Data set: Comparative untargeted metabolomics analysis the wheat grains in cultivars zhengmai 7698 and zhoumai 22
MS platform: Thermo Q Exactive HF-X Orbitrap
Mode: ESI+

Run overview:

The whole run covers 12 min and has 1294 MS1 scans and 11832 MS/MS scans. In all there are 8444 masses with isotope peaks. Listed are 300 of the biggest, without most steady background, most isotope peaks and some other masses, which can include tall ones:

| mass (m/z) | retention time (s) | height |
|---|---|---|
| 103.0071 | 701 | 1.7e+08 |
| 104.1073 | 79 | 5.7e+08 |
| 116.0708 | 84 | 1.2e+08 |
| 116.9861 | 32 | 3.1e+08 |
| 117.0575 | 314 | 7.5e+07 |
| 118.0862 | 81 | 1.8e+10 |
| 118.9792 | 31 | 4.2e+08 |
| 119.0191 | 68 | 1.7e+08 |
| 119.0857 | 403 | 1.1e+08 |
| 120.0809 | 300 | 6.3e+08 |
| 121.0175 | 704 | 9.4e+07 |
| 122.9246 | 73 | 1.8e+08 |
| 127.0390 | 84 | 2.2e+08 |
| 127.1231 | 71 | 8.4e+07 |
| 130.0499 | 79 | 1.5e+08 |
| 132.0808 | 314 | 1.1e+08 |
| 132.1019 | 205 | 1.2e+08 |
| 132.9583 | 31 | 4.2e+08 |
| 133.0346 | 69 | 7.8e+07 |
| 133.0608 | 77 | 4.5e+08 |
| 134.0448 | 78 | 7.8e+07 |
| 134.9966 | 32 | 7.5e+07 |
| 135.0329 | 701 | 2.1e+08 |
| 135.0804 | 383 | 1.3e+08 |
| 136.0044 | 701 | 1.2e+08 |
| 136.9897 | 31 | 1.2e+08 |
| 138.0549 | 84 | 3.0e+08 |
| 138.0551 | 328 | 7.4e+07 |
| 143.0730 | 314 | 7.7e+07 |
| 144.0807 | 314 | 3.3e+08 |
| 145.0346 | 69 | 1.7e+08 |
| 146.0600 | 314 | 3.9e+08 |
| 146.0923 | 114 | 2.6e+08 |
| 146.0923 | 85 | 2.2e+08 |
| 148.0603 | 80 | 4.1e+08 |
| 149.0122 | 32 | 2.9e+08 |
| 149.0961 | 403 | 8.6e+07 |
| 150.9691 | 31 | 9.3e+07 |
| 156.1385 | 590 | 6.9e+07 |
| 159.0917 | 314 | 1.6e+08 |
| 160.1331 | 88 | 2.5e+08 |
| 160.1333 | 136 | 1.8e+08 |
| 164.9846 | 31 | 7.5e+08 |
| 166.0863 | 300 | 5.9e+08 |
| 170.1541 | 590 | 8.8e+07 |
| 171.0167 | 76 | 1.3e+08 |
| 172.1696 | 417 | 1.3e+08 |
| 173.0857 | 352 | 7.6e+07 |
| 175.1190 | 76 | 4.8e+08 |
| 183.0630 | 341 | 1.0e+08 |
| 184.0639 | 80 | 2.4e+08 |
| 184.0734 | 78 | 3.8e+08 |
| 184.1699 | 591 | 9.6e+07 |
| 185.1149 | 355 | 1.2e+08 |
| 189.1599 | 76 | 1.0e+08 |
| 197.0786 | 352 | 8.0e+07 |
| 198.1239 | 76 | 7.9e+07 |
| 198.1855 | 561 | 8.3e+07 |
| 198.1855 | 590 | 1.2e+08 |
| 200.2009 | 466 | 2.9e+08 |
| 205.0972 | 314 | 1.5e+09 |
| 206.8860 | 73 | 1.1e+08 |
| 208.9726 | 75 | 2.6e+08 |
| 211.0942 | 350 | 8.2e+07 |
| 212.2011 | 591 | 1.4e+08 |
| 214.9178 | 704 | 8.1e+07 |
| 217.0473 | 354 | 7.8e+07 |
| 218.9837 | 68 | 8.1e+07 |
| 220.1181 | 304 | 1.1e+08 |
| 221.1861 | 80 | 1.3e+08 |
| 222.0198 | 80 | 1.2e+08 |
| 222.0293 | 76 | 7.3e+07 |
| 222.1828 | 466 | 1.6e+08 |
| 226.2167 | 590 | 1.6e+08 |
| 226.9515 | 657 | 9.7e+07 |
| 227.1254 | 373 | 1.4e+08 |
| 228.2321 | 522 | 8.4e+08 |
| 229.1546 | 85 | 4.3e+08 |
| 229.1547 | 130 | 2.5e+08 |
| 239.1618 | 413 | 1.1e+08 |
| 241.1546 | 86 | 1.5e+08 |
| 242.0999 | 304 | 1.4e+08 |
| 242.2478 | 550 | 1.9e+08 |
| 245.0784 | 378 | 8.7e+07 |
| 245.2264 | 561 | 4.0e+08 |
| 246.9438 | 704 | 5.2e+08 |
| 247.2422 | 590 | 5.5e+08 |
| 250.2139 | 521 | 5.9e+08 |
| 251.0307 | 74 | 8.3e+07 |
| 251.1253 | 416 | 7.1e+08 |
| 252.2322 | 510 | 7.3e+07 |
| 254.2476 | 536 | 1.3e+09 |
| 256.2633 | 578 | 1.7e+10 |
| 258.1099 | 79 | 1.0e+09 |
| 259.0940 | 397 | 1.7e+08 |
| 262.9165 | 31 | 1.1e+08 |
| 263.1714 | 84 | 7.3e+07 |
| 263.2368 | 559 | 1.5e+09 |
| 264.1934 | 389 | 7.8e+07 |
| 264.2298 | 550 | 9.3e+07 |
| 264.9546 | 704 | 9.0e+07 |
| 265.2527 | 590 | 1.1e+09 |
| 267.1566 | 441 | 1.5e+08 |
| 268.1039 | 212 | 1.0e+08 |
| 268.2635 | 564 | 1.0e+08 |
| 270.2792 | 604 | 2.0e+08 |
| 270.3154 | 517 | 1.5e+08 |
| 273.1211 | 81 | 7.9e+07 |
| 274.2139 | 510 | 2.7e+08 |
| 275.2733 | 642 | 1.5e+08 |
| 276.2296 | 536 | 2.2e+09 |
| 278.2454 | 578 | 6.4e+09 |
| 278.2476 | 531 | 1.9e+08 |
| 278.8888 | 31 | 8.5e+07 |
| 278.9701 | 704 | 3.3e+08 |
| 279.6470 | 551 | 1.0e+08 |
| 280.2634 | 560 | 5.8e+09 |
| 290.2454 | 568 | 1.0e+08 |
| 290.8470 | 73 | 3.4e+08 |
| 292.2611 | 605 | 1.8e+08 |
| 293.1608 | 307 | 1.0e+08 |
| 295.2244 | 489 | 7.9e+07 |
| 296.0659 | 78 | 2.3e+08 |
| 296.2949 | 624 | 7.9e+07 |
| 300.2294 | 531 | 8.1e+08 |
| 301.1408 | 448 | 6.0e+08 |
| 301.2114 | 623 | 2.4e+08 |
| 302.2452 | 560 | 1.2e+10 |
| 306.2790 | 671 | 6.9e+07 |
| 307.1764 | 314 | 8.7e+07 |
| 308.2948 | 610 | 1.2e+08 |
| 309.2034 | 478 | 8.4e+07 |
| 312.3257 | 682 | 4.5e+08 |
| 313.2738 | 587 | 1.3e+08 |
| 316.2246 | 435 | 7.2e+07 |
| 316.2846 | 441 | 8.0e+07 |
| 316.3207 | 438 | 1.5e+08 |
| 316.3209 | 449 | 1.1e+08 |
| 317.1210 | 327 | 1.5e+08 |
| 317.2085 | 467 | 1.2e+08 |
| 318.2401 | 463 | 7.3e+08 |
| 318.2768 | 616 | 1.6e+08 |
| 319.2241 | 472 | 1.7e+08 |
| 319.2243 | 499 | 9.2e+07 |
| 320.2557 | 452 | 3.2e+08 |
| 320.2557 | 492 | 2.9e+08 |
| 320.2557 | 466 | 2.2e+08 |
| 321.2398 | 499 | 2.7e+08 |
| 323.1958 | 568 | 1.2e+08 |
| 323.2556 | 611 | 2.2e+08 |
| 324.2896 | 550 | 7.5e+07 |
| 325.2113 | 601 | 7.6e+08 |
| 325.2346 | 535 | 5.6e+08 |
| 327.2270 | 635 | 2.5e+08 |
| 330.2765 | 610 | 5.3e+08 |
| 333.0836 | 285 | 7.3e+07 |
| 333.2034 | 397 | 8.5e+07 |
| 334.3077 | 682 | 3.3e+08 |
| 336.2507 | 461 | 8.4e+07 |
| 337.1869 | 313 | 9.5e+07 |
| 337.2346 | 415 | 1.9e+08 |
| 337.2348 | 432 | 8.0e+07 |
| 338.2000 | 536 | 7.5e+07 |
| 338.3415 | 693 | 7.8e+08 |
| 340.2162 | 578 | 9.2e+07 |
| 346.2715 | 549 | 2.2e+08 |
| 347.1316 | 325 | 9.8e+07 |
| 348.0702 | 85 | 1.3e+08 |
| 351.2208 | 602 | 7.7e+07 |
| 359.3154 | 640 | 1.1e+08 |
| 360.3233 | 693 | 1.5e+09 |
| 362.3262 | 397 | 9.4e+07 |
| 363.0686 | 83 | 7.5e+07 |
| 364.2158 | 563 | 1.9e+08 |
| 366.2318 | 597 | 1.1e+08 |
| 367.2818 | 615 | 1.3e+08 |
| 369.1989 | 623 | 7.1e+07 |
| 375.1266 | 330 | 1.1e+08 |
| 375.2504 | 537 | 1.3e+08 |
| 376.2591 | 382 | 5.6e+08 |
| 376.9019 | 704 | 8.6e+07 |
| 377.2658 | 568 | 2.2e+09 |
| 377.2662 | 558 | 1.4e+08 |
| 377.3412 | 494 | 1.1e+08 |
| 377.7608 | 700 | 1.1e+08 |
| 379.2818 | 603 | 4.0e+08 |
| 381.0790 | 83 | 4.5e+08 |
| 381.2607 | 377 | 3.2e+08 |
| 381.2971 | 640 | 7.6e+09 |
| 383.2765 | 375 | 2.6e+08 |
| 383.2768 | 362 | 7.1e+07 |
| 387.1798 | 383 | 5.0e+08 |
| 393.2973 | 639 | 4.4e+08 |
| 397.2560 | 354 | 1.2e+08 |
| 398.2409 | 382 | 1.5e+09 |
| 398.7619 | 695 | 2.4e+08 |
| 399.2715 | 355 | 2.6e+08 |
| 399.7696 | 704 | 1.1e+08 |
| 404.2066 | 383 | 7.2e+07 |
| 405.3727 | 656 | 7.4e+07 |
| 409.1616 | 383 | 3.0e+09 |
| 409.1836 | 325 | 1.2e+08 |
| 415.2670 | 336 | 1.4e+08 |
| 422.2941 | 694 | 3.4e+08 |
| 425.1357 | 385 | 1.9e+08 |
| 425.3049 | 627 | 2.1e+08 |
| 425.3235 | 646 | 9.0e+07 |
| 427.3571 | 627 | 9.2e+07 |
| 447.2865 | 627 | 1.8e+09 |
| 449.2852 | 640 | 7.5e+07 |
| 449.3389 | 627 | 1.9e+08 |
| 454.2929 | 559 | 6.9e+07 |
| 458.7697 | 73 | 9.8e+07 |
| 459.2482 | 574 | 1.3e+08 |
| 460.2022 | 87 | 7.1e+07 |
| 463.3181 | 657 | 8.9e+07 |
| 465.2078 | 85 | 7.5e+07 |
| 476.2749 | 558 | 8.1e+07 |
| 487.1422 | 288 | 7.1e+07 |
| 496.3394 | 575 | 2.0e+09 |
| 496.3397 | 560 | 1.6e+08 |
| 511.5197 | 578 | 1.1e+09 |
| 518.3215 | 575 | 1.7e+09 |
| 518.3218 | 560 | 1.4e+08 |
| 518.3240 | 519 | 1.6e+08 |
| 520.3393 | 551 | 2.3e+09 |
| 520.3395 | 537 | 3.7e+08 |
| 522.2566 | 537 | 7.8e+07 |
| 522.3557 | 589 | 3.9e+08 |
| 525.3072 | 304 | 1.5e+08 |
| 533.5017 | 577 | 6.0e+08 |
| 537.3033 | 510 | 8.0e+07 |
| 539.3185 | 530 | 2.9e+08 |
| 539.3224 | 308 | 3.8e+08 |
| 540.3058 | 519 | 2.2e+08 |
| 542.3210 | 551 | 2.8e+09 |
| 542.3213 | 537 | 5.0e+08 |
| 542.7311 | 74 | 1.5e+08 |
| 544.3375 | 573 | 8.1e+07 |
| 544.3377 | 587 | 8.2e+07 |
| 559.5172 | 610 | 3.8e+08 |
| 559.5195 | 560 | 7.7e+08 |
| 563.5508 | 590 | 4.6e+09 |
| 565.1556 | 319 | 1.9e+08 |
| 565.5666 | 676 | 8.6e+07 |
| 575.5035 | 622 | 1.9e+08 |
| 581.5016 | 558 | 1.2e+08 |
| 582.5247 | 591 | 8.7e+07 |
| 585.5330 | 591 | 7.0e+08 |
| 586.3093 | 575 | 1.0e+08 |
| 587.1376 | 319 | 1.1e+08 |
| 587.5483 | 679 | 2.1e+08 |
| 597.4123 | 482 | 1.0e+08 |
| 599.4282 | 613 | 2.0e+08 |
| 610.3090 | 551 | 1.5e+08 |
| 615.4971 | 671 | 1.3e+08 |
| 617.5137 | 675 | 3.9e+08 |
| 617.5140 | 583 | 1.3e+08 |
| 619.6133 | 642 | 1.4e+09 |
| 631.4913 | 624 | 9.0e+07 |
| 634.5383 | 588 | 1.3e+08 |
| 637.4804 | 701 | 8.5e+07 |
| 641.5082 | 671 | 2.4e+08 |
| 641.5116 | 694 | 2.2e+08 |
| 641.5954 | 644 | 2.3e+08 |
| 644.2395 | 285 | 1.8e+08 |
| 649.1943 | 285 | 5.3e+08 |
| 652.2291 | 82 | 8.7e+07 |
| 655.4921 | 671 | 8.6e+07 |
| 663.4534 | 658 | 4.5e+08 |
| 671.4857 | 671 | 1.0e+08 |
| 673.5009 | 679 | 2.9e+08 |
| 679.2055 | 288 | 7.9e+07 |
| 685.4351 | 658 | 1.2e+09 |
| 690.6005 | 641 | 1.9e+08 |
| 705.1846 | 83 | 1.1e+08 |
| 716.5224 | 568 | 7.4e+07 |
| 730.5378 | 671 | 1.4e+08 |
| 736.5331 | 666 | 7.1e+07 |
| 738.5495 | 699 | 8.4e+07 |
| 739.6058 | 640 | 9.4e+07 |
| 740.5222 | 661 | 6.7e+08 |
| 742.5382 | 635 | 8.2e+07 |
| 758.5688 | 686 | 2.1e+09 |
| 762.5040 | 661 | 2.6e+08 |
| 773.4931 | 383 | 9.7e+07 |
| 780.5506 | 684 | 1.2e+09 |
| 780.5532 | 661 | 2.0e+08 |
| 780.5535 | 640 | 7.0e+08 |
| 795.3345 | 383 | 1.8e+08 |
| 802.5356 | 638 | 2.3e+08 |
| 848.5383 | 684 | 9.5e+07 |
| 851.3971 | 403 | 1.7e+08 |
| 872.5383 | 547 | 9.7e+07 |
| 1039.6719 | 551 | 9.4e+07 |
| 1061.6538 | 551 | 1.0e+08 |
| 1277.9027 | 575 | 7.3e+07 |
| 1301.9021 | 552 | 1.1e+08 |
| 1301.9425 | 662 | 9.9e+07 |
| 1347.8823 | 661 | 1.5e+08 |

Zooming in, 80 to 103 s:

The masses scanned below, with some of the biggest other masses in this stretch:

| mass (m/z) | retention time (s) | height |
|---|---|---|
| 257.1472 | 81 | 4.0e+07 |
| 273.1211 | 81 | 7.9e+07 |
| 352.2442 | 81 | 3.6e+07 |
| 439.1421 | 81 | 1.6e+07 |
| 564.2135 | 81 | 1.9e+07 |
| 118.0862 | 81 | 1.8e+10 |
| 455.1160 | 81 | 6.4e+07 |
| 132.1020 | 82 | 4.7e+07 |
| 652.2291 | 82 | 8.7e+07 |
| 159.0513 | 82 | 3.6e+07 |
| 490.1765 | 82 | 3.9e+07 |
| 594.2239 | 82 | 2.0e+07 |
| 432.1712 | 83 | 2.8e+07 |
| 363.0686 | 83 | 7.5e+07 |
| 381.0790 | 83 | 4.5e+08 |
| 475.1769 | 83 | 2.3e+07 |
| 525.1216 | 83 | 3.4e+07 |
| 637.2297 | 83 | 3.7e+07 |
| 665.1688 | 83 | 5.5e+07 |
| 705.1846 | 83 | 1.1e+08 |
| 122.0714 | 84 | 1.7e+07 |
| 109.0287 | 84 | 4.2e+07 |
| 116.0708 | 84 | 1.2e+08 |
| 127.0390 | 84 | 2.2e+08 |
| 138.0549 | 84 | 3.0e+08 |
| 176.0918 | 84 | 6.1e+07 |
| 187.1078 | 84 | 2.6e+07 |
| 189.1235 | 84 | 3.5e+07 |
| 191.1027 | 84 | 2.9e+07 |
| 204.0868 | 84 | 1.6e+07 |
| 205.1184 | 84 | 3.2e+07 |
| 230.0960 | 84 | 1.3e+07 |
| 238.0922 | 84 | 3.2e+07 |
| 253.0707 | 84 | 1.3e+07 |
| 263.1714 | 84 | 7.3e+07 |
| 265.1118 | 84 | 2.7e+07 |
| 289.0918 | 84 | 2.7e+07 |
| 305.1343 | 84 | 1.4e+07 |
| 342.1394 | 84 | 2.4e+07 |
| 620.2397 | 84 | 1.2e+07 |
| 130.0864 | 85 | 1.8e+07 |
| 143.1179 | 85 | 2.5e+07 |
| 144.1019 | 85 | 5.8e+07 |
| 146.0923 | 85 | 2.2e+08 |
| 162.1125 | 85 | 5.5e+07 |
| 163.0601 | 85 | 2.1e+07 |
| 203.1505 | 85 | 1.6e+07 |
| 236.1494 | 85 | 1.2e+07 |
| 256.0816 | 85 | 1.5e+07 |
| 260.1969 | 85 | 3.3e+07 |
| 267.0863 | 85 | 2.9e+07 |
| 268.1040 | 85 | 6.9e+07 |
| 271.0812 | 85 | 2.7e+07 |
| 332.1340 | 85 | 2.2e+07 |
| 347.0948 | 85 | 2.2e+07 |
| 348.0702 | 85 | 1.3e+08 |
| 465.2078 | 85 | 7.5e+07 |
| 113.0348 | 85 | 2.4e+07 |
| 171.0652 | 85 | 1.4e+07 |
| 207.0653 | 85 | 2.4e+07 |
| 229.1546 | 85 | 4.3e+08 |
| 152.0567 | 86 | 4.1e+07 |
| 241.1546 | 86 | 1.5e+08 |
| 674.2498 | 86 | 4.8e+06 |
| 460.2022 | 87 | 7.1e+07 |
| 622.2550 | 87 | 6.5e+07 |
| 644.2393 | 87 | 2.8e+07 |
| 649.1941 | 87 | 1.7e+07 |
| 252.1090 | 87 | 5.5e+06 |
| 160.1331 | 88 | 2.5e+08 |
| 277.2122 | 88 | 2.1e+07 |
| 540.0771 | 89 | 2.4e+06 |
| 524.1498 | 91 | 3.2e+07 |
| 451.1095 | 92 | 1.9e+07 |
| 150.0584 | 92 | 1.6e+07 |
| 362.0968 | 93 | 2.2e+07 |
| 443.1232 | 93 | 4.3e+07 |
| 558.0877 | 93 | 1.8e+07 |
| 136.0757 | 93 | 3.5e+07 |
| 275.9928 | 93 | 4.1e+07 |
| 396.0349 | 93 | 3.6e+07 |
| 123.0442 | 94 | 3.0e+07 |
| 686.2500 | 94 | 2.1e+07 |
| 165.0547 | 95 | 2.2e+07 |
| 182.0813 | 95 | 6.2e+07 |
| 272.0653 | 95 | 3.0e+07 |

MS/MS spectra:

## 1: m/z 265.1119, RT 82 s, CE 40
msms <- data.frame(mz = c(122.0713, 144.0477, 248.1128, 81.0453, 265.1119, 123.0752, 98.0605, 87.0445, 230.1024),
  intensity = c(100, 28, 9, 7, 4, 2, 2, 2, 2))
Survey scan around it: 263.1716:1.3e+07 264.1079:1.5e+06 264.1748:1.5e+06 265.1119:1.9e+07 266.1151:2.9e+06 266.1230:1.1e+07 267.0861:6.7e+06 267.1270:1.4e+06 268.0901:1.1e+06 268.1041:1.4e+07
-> The ion is C12H17N4OS+. Confidence 1.00.

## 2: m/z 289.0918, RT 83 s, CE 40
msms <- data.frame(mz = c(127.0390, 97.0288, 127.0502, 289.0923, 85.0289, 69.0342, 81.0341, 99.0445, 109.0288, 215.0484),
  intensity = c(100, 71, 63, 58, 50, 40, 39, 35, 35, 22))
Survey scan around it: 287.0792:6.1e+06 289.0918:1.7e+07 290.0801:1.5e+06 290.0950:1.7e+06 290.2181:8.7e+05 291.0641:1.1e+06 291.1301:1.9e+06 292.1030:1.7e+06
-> The ion is C12H17O8+. Confidence 1.00.

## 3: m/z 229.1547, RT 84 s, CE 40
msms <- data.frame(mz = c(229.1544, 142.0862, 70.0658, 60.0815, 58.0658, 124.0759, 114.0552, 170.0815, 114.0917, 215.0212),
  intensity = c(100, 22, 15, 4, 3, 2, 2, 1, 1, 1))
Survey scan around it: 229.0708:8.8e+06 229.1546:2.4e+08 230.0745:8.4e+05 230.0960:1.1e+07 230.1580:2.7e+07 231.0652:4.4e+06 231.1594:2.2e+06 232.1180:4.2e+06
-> Likely Tmap, CC(C(=O)N1CCCC1C(=O)[O-])[N+](C)(C)C (C11H21N2O3, [M]+). Confidence 0.70.
Ranked candidates for C11H20N2O3 [M]+: Tmap, CC(C(=O)N1CCCC1C(=O)[O-])[N+](C)(C)C, p=0.70; other, p=0.30

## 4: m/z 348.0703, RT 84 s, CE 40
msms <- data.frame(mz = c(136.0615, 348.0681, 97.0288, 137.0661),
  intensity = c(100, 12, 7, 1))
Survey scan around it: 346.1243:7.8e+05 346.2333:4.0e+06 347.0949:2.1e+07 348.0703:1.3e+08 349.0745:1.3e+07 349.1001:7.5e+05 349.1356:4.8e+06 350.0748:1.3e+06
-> Likely adenosine 5'-monophosphate, Nc1ncnc2c1ncn2C1OC(COP(=O)(O)O)C(O)C1O (C10H14N5O7P, [M+H]+). Confidence 0.79. Likely class: Purine nucleotides.
Ranked candidates for C10H14N5O7P [M+H]+: adenosine 5'-monophosphate, Nc1ncnc2c1ncn2C1OC(COP(=O)(O)O)C(O)C1O, p=0.79; 2'-Adenylic acid, Nc1ncnc2c1ncn2C1OC(CO)C(O)C1OP(=O)(O)O, p=0.05; 3'-AMP, Nc1ncnc2c1ncn2C1OC(CO)C(OP(=O)(O)O)C1O, p=0.04; 7-(5-O-phosphono-ribofuranosyl)-7H-purin-2-amine, N=c1nc2ncn(C3OC(COP(=O)(O)O)C(O)C3O)c2c[nH]1, p=0.03; other, p=0.09

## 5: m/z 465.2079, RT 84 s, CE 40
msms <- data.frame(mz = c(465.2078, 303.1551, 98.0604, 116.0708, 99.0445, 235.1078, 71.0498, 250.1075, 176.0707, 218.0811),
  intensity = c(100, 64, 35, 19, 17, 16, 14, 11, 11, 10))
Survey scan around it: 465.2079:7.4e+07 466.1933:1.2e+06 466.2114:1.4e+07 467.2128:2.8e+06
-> Tentatively COC1=C(NC(CCC(N)=O)COC2OC(CO)C(O)C(O)C2O)CC(O)(CO)CC1=O or a related isomer (C19H32N2O11, [M+H]+). Confidence 0.51.
Ranked candidates for C19H32N2O11 [M+H]+: COC1=C(NC(CCC(N)=O)COC2OC(CO)C(O)C(O)C2O)CC(O)(CO)CC1=O, p=0.26; COC1=C(NC(CCC(N)=O)COC2C(CO)OC(O)C(O)C2O)CC(O)(CO)CC1=O, p=0.13; other, p=0.61

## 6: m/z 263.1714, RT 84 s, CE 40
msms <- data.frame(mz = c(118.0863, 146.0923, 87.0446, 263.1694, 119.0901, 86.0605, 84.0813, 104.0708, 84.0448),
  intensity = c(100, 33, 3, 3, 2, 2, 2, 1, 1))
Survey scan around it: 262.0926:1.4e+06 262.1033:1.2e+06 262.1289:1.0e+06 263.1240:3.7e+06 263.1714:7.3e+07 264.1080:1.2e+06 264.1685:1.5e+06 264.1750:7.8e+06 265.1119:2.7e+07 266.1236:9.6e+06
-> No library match. Candidate ion formulas, none certain: C10H23N4O4+ 0.89. The first would be C10H22N4O4 as [M+H]+. Small ions: 146.0923 C5H12N3O2+, 118.0863 C5H12NO2+.

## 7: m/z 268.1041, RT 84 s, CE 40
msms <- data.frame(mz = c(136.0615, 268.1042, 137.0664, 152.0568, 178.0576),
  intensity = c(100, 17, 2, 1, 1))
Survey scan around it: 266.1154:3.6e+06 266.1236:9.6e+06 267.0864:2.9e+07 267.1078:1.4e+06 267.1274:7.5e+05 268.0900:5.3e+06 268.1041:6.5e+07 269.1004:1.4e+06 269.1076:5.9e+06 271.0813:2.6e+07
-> Likely Adenosine, Nc1ncnc2c1ncn2C1OC(CO)C(O)C1O or a close isomer (C10H13N5O4, [M+H]+). Confidence 0.70.
Ranked candidates for C10H13N5O4 [M+H]+: Adenosine, Nc1ncnc2c1ncn2C1OC(CO)C(O)C1O, p=0.45; other, p=0.55

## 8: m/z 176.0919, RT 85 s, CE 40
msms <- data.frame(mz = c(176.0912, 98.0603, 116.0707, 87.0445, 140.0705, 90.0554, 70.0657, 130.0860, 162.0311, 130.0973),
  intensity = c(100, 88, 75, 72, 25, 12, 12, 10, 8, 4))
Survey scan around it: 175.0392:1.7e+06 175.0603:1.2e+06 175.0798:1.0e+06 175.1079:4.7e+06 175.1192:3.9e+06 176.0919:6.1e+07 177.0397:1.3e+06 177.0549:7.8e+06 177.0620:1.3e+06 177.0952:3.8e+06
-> Likely Spermidic acid, O=C(O)CCCNCCC(=O)O (C7H13NO4, [M+H]+). Confidence 0.71.
Ranked candidates for C7H13NO4 [M+H]+: Spermidic acid, O=C(O)CCCNCCC(=O)O, p=0.71; other, p=0.29

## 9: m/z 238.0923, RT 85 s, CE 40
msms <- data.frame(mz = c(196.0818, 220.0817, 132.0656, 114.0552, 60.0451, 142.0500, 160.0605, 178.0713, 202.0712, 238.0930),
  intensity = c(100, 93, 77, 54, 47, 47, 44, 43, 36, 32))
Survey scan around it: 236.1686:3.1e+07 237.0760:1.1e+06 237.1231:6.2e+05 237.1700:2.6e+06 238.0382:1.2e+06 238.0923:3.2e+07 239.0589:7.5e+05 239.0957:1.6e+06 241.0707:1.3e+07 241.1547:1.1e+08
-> Likely formula C8H15NO7 ([M+H]+, ion C8H16NO7+). Confidence 1.00.
Ranked candidates for C8H15NO7 [M+H]+: N-acetyl-glucosaminic acid, CC(=O)NC(C(=O)O)C(O)C(O)C(O)CO, p=0.27; CC(=O)OC(C(N)C(=O)O)C(O)C(O)CO (in silico), p=0.04; CC(=O)OC(C(O)CO)C(O)C(N)C(=O)O (in silico), p=0.04; other, p=0.65

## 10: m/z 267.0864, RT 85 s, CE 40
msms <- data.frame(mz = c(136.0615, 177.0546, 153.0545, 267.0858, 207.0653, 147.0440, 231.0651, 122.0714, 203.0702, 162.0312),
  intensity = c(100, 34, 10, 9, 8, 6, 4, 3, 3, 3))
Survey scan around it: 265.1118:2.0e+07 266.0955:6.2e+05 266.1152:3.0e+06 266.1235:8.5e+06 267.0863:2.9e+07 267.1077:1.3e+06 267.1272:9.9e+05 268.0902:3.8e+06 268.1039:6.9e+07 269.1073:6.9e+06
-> Best ion formula, uncertain: C13H15O6+. Another ion of the same compound would help confirm this. Some main peaks are unassigned, so the spectrum may be mixed.

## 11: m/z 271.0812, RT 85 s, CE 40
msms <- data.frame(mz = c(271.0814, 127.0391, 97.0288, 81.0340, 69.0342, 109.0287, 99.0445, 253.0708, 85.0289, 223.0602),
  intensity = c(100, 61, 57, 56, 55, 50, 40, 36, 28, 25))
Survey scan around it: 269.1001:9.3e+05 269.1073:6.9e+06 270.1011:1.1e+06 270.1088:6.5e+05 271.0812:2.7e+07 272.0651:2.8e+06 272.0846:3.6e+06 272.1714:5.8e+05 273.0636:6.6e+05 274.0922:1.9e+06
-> Appears at about the same time as scan 2, and together they fit one molecule, C12H16O8, as [M+H]+ there and [M+H-H2O]+ here. The ion is then C12H15O7+.

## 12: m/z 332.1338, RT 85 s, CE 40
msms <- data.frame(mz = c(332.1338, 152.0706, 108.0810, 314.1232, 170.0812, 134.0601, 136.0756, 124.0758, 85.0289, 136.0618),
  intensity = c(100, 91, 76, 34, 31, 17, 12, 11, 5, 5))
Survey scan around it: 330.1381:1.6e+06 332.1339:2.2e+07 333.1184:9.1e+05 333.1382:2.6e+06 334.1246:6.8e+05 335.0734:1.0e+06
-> The ion is C14H22NO8+. Confidence 1.00.

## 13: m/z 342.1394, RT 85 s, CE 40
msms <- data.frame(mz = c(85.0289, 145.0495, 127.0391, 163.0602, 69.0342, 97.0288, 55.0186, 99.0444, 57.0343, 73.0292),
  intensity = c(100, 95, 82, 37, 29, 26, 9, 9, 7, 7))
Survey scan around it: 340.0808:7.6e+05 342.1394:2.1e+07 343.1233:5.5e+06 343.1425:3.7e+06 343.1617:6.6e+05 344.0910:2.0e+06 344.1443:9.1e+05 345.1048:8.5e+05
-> Likely formula C12H20O10 ([M+NH4]+, ion C12H24NO10+). Confidence 0.97.
Ranked candidates for C12H20O10 [M+NH4]+: bis-fructose 2',1:2,1'-dianhydride, OCC1OC2(COC3(CO2)OC(CO)C(O)C3O)C(O)C1O, p=0.11; OCC1OC(O)C(O)C(O)C1OC1OC2COC(C2O)C1O, p=0.10; OCC1OC2OCC3(OCC(O)C(O)C3O)OC2C(O)C1O, p=0.10; OCC1OC2OC3C(OC(CO)C(O)C3O)OC2C(O)C1O, p=0.10; OCC1OC2OCC3(OC(CO)C(O)C3O)OC2C(O)C1O, p=0.09; other, p=0.50

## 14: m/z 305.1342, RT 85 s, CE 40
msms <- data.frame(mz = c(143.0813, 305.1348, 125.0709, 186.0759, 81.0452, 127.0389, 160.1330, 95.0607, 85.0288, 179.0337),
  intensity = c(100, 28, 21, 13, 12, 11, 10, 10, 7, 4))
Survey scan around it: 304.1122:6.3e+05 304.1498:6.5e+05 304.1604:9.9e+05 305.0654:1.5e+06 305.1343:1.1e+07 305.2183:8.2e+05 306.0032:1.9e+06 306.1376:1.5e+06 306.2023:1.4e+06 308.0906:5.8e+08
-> Likely formula C12H20N2O7 ([M+H]+, ion C12H21N2O7+). Confidence 0.95.

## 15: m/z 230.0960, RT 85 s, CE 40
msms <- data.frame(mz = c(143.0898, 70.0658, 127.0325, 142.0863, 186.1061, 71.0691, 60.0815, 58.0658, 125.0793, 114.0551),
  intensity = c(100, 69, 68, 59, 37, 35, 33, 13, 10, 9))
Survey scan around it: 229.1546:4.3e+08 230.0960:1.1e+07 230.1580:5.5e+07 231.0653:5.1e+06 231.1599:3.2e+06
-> The ion is C9H16N3O2S+. Confidence 0.99.

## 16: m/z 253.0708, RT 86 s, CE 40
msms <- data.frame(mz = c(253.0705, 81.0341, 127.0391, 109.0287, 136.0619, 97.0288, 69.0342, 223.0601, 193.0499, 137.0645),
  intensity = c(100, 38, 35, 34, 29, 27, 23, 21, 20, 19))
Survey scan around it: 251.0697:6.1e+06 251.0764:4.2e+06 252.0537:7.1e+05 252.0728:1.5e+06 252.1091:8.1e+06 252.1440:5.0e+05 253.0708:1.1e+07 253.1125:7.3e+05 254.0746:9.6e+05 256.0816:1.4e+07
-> Elutes with scan 2, and together they fit one molecule, C12H16O8, as [M+H]+ there and [M+H-2H2O]+ here. So this ion is probably C12H13O6+.

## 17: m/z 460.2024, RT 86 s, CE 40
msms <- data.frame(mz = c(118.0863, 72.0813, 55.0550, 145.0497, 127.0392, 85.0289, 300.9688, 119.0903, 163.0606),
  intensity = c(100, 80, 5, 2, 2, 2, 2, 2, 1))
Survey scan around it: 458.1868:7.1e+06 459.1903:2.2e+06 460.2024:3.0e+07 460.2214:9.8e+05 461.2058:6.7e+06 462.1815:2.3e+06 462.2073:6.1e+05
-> Best ion formula, uncertain: C17H34NO13+. Another ion of the same compound would help confirm this. Confidence 0.85.

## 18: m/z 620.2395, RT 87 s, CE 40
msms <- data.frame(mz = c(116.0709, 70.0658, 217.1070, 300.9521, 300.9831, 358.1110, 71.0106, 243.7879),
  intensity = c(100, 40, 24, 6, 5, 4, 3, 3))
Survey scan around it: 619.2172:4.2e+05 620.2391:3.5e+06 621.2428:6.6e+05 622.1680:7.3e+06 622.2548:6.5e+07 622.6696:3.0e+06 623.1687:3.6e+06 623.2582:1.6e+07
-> Level 4: C23H42NO18+.

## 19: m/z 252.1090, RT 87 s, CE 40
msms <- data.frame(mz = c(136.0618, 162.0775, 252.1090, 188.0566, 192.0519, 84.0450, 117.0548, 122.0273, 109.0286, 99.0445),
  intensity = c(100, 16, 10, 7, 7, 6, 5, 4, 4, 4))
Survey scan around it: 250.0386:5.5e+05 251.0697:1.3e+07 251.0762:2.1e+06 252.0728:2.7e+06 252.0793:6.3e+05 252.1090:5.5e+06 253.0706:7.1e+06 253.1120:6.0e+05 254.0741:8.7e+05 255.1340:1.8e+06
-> Tentative: Deoxyadenosine (C10H13N5O3, [M+H]+), Nc1ncnc2c1ncn2C1CC(O)C(CO)O1, or a close isomer. Alternative with the same formula: cordycepin (Nc1ncnc2c1ncn2C1OC(CO)CC1O).

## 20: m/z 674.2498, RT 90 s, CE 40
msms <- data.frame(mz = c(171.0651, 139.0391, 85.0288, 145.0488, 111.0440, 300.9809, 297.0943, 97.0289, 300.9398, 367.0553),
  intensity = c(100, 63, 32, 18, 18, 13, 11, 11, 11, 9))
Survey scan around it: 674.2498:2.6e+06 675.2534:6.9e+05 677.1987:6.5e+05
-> Likely formula C26H40O19 ([M+NH4]+, ion C26H44NO19+). Confidence 0.96.

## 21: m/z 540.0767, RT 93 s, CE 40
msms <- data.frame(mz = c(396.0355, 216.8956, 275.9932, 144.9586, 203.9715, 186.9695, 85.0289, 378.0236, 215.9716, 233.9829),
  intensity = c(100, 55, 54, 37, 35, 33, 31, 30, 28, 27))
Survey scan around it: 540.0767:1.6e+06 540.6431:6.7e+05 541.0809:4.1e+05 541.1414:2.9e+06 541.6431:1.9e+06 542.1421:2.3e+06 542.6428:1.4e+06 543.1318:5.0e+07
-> Reads as inorganic or metal-containing ion. This scan alone may not settle the call. Confidence 0.78.

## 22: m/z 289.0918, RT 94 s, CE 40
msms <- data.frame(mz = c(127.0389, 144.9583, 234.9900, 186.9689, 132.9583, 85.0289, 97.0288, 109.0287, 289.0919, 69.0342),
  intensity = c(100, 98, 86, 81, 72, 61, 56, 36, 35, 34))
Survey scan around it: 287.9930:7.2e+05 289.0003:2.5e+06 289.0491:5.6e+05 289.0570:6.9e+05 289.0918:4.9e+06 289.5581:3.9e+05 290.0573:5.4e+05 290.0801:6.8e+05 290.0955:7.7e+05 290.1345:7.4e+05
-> Elutes with scan 13, and together they fit one molecule, C12H20O10, as [M+NH4]+ there and [M+H-2H2O]+ here. So this ion is probably C12H17O8+.

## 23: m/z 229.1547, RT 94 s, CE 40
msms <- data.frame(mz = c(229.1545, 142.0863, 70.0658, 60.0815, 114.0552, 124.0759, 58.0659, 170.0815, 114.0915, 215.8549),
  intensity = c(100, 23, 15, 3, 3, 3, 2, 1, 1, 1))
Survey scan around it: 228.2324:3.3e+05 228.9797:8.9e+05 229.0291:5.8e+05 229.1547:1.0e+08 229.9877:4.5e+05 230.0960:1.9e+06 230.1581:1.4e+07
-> Likely Tmap, CC(C(=O)N1CCCC1C(=O)[O-])[N+](C)(C)C (C11H21N2O3, [M]+). Confidence 0.70. Likely class: Carboxylic acids and derivatives.
Ranked candidates for C11H20N2O3 [M]+: Tmap, CC(C(=O)N1CCCC1C(=O)[O-])[N+](C)(C)C, p=0.70; other, p=0.30

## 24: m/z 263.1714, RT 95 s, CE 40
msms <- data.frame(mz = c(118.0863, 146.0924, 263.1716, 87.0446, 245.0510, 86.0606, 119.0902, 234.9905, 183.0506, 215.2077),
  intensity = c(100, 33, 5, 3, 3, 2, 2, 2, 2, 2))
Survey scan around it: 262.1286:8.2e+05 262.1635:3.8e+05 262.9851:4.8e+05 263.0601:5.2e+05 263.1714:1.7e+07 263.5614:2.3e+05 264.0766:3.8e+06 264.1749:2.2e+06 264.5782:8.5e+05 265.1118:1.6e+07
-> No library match. Candidate ion formulas, none certain: C10H23N4O4+ 0.60. The first would be C10H22N4O4 as [M+H]+. Small ions: 146.0924 C5H12N3O2+, 118.0863 C5H12NO2+.

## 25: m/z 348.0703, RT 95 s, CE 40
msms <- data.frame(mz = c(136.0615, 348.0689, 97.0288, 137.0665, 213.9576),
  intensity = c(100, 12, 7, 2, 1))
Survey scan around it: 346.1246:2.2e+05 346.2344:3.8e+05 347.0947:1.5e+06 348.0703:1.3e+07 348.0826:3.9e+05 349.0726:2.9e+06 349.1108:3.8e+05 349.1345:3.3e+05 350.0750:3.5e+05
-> Likely adenosine 5'-monophosphate, Nc1ncnc2c1ncn2C1OC(COP(=O)(O)O)C(O)C1O (C10H14N5O7P, [M+H]+). Confidence 0.79.
Ranked candidates for C10H14N5O7P [M+H]+: adenosine 5'-monophosphate, Nc1ncnc2c1ncn2C1OC(COP(=O)(O)O)C(O)C1O, p=0.79; 2'-Adenylic acid, Nc1ncnc2c1ncn2C1OC(CO)C(O)C1OP(=O)(O)O, p=0.05; 3'-AMP, Nc1ncnc2c1ncn2C1OC(CO)C(OP(=O)(O)O)C1O, p=0.04; 7-(5-O-phosphono-ribofuranosyl)-7H-purin-2-amine, N=c1nc2ncn(C3OC(COP(=O)(O)O)C(O)C3O)c2c[nH]1, p=0.03; other, p=0.09

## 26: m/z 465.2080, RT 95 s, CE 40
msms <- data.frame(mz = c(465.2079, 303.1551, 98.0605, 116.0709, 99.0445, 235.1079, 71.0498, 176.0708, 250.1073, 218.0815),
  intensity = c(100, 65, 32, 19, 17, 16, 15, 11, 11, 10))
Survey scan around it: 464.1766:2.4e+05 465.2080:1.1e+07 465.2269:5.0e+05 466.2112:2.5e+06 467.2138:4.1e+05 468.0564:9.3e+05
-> Tentatively COC1=C(NC(CCC(N)=O)COC2OC(CO)C(O)C(O)C2O)CC(O)(CO)CC1=O or a related isomer (C19H32N2O11, [M+H]+). Confidence 0.52.
Ranked candidates for C19H32N2O11 [M+H]+: COC1=C(NC(CCC(N)=O)COC2OC(CO)C(O)C(O)C2O)CC(O)(CO)CC1=O, p=0.26; COC1=C(NC(CCC(N)=O)COC2C(CO)OC(O)C(O)C2O)CC(O)(CO)CC1=O, p=0.13; other, p=0.61

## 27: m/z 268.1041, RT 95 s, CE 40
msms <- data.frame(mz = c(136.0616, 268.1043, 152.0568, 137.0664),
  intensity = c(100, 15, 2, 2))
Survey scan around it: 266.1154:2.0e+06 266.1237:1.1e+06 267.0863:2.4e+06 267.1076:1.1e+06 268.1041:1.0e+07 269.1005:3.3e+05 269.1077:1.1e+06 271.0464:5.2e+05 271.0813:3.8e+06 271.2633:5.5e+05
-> Likely Adenosine, Nc1ncnc2c1ncn2C1OC(CO)C(O)C1O or a close isomer (C10H13N5O4, [M+H]+). Confidence 0.70.
Ranked candidates for C10H13N5O4 [M+H]+: Adenosine, Nc1ncnc2c1ncn2C1OC(CO)C(O)C1O, p=0.45; other, p=0.55

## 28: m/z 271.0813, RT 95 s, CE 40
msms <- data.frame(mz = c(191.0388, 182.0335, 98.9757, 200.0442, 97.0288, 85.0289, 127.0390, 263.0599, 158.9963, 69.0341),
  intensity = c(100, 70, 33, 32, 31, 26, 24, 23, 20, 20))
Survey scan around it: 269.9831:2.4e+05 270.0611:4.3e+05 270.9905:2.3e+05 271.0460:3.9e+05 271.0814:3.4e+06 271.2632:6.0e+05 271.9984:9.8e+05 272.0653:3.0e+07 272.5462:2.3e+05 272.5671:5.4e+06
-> This mass peaks at the same time as that of scan 2, and the two masses fit one molecule, C12H16O8, as [M+H]+ there and [M+H-H2O]+ here. So this ion is probably C12H15O7+.

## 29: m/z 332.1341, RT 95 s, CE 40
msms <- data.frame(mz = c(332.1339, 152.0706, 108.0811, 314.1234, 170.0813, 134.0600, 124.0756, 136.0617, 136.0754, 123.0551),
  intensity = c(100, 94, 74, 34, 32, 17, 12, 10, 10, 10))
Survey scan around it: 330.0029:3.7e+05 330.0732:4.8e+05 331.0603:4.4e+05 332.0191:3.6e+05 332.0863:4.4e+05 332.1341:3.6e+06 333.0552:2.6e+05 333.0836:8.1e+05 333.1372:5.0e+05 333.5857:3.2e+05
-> Tentatively Pyridoxine + O-Hex, Cc1ncc(COC2OC(CO)C(O)C(O)C2O)c(CO)c1O or a related isomer (C14H21NO8, [M+H]+). Confidence 0.66. Likely class: Pyridines and derivatives.
Ranked candidates for C14H21NO8 [M+H]+: Pyridoxine + O-Hex, Cc1ncc(COC2OC(CO)C(O)C(O)C2O)c(CO)c1O, p=0.24; Cc1ncc(COCC2OC(O)C(O)C(O)C2O)c(CO)c1O, p=0.06; Cc1ncc(COC2(CO)OC(CO)C(O)C2O)c(CO)c1O, p=0.04; other, p=0.66

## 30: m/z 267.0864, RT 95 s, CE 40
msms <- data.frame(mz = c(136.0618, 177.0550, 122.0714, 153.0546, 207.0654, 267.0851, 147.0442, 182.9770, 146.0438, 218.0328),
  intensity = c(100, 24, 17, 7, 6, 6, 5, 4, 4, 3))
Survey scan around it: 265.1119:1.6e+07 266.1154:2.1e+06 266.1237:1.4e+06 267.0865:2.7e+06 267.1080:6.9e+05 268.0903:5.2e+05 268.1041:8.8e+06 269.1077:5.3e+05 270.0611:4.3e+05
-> Best ion formula, uncertain: C13H15O6+. Another ion of the same compound would help confirm this. Some main peaks are unassigned, so the spectrum may be mixed.

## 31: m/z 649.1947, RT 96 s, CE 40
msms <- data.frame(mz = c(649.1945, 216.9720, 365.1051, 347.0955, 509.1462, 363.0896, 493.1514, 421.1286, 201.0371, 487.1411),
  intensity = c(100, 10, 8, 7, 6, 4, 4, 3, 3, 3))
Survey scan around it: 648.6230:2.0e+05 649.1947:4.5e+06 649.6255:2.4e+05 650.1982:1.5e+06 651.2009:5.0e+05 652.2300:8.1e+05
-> The ion is C25H38NaO18+. Confidence 0.98.

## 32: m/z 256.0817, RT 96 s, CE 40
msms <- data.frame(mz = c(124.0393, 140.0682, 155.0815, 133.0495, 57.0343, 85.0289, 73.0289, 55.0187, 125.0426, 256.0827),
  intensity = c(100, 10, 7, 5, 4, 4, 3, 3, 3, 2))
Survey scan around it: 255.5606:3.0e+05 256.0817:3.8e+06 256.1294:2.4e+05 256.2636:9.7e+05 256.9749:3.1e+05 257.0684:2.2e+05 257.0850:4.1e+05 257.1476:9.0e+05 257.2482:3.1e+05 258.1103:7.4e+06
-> Likely ribosylnicotinic acid, O=C([O-])c1ccc[n+](C2OC(CO)C(O)C2O)c1 (C11H14NO6, [M]+). Confidence 0.82.
Ranked candidates for C11H13NO6 [M]+: ribosylnicotinic acid, O=C([O-])c1ccc[n+](C2OC(CO)C(O)C2O)c1, p=0.82; other, p=0.18

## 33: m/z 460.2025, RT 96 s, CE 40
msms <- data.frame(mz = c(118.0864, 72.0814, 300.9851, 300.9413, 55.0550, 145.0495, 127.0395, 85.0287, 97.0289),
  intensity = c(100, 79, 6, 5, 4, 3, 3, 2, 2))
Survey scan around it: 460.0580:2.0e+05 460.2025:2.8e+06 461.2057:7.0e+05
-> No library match. Candidate ion formulas, none certain: C17H34NO13+ 0.89. Small ions: 118.0864 C5H12NO2+, 72.0814 C4H10N+.

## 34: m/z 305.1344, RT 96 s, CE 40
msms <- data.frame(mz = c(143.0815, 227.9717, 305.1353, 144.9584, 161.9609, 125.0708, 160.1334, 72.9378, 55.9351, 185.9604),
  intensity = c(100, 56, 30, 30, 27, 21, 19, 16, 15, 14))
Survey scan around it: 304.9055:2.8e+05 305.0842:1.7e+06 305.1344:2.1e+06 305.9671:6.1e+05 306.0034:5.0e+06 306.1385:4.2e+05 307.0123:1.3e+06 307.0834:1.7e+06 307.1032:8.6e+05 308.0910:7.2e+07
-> The ion is C12H21N2O7+. This scan alone may not settle the call.

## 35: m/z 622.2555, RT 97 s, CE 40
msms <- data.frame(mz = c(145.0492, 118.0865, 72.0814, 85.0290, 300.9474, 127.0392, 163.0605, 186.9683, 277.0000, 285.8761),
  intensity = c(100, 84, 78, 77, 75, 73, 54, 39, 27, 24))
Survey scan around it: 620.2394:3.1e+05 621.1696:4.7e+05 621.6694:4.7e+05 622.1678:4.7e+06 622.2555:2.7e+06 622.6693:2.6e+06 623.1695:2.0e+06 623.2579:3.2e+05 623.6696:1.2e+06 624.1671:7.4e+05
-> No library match. No formula scored well. Small ions: 127.0392 C6H7O3+, 118.0865 C5H12NO2+, 85.0290 C4H5O2+, 72.0814 C4H10N+. The spectrum may be mixed.

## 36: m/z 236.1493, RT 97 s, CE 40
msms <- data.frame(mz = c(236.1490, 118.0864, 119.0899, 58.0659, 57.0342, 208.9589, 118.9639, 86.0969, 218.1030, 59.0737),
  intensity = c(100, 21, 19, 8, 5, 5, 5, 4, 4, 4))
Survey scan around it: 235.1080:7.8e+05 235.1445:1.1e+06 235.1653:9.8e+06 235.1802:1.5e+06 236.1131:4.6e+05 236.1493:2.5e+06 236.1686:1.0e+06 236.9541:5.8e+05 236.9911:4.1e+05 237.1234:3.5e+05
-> Best ion formula, uncertain: C10H22NO5+. Confidence 0.55.

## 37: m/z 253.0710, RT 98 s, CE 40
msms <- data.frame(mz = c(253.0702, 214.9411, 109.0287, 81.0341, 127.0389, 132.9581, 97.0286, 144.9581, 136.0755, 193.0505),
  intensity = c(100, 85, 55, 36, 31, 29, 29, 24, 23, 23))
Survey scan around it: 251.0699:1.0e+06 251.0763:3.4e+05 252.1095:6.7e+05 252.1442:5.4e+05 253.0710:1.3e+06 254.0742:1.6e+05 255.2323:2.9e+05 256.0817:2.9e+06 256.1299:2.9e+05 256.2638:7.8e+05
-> This mass peaks at the same time as that of scan 2, and the two masses fit one molecule, C12H16O8, as [M+H]+ there and [M+H-2H2O]+ here. That would make the ion C12H13O6+.

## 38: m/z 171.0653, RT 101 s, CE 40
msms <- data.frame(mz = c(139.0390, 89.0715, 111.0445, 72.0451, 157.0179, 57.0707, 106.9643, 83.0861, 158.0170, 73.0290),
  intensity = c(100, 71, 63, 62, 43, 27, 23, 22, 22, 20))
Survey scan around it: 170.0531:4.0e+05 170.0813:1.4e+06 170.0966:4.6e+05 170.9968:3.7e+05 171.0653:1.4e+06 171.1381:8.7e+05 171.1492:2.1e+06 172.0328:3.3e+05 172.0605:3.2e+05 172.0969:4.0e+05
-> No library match. No formula scored well. Precursor loses CH4O to 139.0390, C2H4O2 to 111.0445. Small ions: 111.0445 C6H7O2+, 89.0715 C3H9N2O+, 83.0861 C6H11+, 73.0290 C3H5O2+, 57.0707 C4H9+. The spectrum may be mixed.

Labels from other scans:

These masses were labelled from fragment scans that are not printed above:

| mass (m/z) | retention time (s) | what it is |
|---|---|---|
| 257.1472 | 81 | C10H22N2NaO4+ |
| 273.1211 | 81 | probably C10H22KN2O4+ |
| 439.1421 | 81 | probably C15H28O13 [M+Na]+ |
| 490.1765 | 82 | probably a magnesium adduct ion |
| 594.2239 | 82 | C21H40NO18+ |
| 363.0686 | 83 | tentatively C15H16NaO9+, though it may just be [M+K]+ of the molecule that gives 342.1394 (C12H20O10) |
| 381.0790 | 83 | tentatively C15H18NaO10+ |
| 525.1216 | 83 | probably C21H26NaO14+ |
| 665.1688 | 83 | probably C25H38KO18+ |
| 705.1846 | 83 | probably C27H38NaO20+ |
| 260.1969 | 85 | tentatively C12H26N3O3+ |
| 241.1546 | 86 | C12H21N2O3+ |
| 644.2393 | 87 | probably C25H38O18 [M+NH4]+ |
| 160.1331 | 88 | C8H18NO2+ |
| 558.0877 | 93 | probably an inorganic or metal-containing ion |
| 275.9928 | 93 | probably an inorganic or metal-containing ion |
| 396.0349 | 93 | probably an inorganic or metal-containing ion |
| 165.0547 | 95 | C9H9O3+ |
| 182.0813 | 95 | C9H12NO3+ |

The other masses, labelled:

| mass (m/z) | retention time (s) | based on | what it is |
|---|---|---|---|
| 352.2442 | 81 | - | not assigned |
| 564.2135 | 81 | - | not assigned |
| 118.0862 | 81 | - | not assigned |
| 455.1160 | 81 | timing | probably [M+K]+ of the molecule that gives 439.1421 (C15H28O13) |
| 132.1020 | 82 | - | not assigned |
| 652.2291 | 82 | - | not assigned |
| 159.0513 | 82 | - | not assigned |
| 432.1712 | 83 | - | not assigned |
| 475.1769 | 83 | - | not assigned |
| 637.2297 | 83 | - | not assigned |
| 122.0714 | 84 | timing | probably an in-source fragment of the molecule that gives 265.1118 (C12H17N4OS+) |
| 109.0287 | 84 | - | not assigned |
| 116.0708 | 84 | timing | probably an in-source fragment of the molecule that gives 176.0918 (likely Spermidic acid) |
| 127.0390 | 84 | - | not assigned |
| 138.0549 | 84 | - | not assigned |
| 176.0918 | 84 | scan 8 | likely Spermidic acid, C7H13NO4 [M+H]+ |
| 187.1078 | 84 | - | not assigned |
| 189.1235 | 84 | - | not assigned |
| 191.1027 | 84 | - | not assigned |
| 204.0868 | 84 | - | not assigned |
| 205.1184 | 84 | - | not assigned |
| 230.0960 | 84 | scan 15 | C9H16N3O2S+ |
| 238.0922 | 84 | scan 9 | probably C8H15NO7 [M+H]+ |
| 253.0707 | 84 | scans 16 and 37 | C12H13O6+ |
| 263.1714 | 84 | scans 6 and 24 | not assigned |
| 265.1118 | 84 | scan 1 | C12H17N4OS+ |
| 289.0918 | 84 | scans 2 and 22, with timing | probably [M+H-2H2O]+ of the molecule that gives 342.1394 (C12H20O10) |
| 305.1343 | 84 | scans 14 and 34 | probably C12H20N2O7 [M+H]+ |
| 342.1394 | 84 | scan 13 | probably C12H20O10 [M+NH4]+ |
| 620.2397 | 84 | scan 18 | C23H42NO18+ |
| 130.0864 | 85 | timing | probably an in-source fragment of the molecule that gives 176.0918 (likely Spermidic acid) |
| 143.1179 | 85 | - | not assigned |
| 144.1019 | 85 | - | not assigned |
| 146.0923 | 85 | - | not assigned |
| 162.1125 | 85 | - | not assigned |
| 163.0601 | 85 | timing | probably an in-source fragment of the molecule that gives 342.1394 (C12H20O10) |
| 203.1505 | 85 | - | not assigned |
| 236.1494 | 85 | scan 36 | tentatively C10H22NO5+ |
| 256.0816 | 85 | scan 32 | likely ribosylnicotinic acid, C11H14NO6 [M]+ |
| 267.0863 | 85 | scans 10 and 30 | tentatively C13H15O6+ (the spectrum may be mixed) |
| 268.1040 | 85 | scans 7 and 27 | likely Adenosine or an isomer, C10H13N5O4 [M+H]+ |
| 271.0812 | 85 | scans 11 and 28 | C12H15O7+ |
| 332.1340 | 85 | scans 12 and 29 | tentatively Pyridoxine + O-Hex or an isomer, C14H21NO8 [M+H]+ |
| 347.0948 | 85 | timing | probably [M+Na]+ of the molecule that gives 342.1394 (C12H20O10) |
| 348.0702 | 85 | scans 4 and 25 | likely adenosine 5'-monophosphate, C10H14N5O7P [M+H]+ |
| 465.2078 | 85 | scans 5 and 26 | tentatively COC1=C(NC(CCC(N)=O)COC2OC(CO)C(O)C(O)C2O)CC(O)(CO)CC1=O or an isomer, C19H32N2O11 [M+H]+ |
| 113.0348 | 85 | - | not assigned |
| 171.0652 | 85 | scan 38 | not assigned |
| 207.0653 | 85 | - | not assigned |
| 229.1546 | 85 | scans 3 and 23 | likely Tmap, C11H21N2O3 [M]+ |
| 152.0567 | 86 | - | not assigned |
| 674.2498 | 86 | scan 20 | probably C26H40O19 [M+NH4]+ |
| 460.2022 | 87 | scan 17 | tentatively C17H34NO13+ |
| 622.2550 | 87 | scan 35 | not assigned |
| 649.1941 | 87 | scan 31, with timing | probably [M+Na]+ of the molecule that gives 644.2393 (C25H38O18) |
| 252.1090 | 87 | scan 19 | tentatively Deoxyadenosine or an isomer, C10H13N5O3 [M+H]+ |
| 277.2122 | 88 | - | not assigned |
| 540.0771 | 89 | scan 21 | probably an inorganic or metal-containing ion |
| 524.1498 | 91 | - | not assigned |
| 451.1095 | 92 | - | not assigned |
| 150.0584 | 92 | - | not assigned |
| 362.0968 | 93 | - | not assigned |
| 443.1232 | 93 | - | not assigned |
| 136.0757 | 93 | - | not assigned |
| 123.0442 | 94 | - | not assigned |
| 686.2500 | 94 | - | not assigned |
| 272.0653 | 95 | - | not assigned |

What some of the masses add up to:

- At 81 s, 2 masses probably come from one molecule, C15H28O13: 439.1421 [M+Na]+ and 455.1160 [M+K]+.
- At 84 s, 3 masses probably come from one molecule, likely Spermidic acid (C7H13NO4): 176.0918 [M+H]+, 116.0708 fragment and 130.0864 fragment.
- At 84 s, 4 masses probably come from one molecule, C12H20O10: 342.1394 [M+NH4]+, 347.0948 [M+Na]+, 289.0918 [M+H-2H2O]+ and 163.0601 fragment.
- At 87 s, 2 masses probably come from one molecule, C25H38O18: 644.2393 [M+NH4]+ and 649.1941 [M+Na]+.